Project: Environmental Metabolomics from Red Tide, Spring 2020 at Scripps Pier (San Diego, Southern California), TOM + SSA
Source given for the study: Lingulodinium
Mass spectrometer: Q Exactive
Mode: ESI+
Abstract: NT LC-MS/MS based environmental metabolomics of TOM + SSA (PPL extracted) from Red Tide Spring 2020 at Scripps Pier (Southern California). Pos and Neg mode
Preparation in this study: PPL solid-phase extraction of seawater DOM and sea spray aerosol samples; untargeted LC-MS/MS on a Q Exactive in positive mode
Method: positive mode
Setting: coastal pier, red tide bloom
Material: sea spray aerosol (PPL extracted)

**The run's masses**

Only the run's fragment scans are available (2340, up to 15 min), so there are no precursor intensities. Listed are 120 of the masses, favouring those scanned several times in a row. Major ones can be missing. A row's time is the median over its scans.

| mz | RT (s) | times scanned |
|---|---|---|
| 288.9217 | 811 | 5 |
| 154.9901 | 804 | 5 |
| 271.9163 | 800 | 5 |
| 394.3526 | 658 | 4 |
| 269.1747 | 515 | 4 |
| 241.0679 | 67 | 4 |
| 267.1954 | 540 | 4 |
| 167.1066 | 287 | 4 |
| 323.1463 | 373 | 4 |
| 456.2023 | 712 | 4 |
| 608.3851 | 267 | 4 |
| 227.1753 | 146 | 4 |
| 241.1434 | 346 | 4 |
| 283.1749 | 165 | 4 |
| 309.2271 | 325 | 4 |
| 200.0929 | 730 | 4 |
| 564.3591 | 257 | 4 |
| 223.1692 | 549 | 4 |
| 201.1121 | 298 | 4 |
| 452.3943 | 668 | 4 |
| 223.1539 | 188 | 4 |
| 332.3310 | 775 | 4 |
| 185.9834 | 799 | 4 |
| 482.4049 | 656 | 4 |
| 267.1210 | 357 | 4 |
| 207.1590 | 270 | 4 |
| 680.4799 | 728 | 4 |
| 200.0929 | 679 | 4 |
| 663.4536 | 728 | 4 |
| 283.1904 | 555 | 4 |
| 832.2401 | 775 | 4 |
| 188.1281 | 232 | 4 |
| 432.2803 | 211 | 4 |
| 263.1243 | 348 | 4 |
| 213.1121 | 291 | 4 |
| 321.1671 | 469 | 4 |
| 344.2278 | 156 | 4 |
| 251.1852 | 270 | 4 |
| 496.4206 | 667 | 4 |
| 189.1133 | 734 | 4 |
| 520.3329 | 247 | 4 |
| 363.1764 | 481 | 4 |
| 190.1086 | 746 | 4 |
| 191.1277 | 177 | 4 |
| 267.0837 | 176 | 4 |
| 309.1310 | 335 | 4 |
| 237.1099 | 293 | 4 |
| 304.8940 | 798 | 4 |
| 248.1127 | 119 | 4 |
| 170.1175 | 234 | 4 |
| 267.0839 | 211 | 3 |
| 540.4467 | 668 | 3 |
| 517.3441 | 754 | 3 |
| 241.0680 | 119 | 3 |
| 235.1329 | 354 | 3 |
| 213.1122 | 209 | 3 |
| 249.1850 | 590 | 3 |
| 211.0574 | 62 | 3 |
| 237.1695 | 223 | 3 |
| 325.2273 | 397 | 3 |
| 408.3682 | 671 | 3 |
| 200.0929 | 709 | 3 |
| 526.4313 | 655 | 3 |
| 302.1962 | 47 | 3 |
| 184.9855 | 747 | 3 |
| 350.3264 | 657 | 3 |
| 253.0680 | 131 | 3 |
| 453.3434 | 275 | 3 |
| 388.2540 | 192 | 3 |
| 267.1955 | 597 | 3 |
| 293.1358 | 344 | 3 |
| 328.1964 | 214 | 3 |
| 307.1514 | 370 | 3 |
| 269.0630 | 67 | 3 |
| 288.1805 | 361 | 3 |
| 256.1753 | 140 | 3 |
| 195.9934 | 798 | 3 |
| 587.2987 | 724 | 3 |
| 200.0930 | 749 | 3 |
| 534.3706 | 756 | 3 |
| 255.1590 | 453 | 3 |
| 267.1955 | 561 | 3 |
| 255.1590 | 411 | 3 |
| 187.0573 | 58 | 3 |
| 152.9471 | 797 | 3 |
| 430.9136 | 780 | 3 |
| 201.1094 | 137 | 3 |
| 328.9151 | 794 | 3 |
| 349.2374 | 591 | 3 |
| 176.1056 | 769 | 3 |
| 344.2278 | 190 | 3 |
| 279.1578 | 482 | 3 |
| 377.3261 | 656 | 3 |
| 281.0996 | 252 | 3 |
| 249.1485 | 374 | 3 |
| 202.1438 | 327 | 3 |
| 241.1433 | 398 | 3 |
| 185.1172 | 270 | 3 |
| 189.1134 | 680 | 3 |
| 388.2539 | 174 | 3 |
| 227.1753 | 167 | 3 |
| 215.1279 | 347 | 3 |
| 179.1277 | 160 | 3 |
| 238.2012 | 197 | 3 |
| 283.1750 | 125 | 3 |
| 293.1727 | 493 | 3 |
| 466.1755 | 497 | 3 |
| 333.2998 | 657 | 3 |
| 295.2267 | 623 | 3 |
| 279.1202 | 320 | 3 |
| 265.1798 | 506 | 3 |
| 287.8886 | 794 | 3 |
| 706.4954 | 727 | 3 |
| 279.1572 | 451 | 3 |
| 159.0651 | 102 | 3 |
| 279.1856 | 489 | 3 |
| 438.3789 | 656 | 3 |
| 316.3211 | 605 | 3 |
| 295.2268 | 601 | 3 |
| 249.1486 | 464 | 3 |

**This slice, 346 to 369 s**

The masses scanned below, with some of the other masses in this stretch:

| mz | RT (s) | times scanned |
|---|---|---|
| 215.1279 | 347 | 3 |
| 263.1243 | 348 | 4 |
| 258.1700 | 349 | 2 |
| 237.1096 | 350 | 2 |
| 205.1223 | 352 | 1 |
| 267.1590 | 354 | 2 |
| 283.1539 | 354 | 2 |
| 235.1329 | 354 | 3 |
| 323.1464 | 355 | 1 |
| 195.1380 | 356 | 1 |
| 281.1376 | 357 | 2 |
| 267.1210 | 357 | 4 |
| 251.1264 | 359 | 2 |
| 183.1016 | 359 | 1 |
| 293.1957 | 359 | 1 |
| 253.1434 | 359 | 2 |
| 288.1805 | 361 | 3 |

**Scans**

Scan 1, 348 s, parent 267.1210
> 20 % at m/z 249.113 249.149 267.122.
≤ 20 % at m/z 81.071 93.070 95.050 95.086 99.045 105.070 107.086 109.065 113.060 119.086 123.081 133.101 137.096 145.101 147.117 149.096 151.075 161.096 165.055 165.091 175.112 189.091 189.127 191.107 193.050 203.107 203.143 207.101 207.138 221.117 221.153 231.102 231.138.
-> Mass differences fit C2H4O2 to 207.101, CH2O2 + H2O to 203.107. Ion formula probably C12H20NaO5+. This ion alone may not settle the call.

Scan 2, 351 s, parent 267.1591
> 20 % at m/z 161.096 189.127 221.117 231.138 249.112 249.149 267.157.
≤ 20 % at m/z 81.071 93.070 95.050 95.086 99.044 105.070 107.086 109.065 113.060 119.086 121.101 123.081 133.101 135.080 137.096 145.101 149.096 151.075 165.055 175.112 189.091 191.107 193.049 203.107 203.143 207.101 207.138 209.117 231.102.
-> Mass differences fit H2O to 249.149, 2 H2O to 231.138, C2H6O to 221.117, CH2O2 + H2O to 203.143. Ion formula C15H23O4+; adduct and structure open.

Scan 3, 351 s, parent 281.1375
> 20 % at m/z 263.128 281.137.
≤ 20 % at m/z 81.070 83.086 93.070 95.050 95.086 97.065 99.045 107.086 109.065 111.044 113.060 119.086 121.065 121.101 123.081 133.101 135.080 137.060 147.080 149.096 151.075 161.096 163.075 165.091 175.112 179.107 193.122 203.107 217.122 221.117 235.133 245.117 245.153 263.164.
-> Mass differences fit H2O to 263.128, CH2O2 to 235.133, C2H4O2 to 221.117, CH2O2 + H2O to 217.122. Fragments with one fitting formula: 119.086 C9H11+, 109.065 C7H9O+, 107.086 C8H11+, 99.045 C5H7O2+, 95.086 C7H11+. Formula: undetermined. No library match.

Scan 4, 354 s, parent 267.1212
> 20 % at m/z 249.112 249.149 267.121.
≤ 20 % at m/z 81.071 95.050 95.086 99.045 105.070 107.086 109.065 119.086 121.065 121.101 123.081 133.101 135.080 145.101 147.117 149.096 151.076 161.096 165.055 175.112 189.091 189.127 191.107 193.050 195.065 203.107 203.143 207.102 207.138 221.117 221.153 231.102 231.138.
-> Mass differences fit H2O to 249.112, CH2O2 to 221.117, C2H4O2 to 207.102, CH2O2 + H2O to 203.107. Ion formula probably C12H20NaO5+. This ion alone may not settle the call.

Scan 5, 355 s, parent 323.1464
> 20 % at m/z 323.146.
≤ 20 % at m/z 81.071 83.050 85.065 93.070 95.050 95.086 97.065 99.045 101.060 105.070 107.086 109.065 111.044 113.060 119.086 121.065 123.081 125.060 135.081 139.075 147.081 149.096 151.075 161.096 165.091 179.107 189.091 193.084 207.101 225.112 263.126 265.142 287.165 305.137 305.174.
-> Mass differences fit H2O to 305.137, C2H4O2 to 263.126. Ion formula probably C15H24NaO6+.

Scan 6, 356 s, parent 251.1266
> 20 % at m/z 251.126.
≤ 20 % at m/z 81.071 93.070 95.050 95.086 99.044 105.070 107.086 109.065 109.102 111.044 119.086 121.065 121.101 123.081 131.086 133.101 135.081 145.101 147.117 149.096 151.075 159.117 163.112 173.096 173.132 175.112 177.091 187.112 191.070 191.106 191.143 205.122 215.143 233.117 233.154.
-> Mass differences fit H2O to 233.117, CH2O2 to 205.122, C2H4O2 to 191.106, C5H8O4 to 119.086. Fragments with one fitting formula: 163.112 C11H15O+, 149.096 C10H13O+, 145.101 C11H13+, 109.065 C7H9O+, 95.086 C7H11+. Formula: undetermined. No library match.

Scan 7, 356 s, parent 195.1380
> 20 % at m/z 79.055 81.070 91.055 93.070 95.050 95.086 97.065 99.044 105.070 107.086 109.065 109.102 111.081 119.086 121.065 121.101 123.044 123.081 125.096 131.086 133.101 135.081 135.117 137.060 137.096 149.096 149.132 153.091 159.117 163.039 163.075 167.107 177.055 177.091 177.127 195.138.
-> Ion formula C12H19O2+; adduct and structure open.

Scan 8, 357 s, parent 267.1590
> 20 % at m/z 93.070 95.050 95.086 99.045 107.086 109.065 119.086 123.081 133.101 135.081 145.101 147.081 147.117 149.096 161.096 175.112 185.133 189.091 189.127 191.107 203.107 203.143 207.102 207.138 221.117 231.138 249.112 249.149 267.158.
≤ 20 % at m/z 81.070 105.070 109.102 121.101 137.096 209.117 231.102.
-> Mass differences fit H2O to 249.149, 2 H2O to 231.138, C2H6O to 221.117, CH2O2 + H2O to 203.143. Ion formula C15H23O4+; adduct and structure open. A better scan would help confirm this.
Structure candidates, most likely first: CC1=COC2OC3(C)CCC4C(C)CCC1C24OO3 as [M+H]+, p=12% | Dihydroartemisinin, CC1CCC2C(C)C(O)OC3OC4(C)CCC1C32OO4 as [M+H-H2O]+, p=5% | not listed, p=83%

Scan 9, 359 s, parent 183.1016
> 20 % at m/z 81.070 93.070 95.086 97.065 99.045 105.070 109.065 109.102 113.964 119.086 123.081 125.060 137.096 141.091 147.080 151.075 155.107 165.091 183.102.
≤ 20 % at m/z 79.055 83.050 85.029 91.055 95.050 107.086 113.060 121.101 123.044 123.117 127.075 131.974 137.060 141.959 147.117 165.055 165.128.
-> Ion formula C10H15O3+; adduct and structure open.

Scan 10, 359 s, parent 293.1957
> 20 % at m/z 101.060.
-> C14H29O6+; most likely C14H28O6 as [M+H]+. No structure assigned.

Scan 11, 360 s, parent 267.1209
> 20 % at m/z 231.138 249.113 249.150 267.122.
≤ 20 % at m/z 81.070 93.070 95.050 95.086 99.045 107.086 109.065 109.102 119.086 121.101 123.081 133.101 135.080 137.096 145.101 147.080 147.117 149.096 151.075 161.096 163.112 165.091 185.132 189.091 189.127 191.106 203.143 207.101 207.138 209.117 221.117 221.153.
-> Mass differences fit CH2O2 to 221.117, C2H4O2 to 207.101. Ion formula C12H20NaO5+; adduct and structure open. This ion alone may not settle the call.

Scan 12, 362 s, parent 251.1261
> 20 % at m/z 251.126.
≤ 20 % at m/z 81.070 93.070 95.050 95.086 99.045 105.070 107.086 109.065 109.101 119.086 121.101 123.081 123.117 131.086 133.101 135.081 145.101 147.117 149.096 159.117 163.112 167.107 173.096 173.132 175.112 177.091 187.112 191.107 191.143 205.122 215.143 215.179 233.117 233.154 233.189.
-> Mass differences fit H2O to 233.117, CH2O2 to 205.122, C2H4O2 to 191.107. C12H20NaO4+; most likely C12H20O4 as [M+Na]+. No structure assigned. A better scan would help confirm this.

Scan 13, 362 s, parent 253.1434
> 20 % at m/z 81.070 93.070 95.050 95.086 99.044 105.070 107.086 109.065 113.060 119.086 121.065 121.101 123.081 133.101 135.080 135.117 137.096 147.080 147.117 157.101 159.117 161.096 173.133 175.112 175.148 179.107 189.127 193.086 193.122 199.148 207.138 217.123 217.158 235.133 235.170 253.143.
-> Ion formula C14H21O4+; adduct and structure open.

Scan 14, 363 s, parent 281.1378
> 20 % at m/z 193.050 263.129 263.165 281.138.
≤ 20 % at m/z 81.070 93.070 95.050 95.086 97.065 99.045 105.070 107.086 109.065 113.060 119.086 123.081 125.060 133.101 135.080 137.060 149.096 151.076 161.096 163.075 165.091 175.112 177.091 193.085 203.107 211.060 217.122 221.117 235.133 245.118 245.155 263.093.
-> Ion formula C15H21O5+; adduct and structure open.

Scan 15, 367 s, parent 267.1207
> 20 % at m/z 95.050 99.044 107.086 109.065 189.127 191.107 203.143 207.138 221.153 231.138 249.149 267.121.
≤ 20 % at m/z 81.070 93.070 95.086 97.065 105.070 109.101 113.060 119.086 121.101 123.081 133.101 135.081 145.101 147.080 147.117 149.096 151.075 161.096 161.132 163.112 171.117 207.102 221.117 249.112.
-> Ion formula probably C12H20NaO5+. This ion alone may not settle the call.

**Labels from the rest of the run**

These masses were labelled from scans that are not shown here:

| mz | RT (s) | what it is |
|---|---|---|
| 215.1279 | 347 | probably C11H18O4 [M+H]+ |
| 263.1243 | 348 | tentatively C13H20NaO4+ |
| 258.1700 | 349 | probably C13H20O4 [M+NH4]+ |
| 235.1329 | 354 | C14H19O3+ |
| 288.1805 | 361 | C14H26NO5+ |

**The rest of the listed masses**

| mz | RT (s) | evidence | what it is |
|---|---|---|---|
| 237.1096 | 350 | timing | probably [M+Na]+ of the molecule that gives 215.1279 (C11H18O4) |
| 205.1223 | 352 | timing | probably [M+H-2H2O]+ of the molecule that gives 258.1700 (C13H20O4) |
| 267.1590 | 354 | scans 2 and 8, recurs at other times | C15H23O4+ (perhaps background, or a peak's tail) |
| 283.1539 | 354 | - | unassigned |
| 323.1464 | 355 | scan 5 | tentatively C15H24NaO6+ |
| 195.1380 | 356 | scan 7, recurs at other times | C12H19O2+ (perhaps background, or a peak's tail) |
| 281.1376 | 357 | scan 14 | C15H21O5+ |
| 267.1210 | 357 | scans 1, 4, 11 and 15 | tentatively C12H20NaO5+ |
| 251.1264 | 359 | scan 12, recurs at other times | probably C12H20O4 [M+Na]+ (perhaps background, or a peak's tail) |
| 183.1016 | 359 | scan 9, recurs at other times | C10H15O3+ (perhaps background, or a peak's tail) |
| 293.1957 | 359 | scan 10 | probably C14H28O6 [M+H]+ |
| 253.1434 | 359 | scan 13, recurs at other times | C14H21O4+ (perhaps background, or a peak's tail) |

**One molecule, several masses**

- At 347 s, 2 masses probably come from one molecule, C11H18O4: 215.1279 [M+H]+ and 237.1096 [M+Na]+.
- At 349 s, 2 masses probably come from one molecule, C13H20O4: 258.1700 [M+NH4]+ and 205.1223 [M+H-2H2O]+.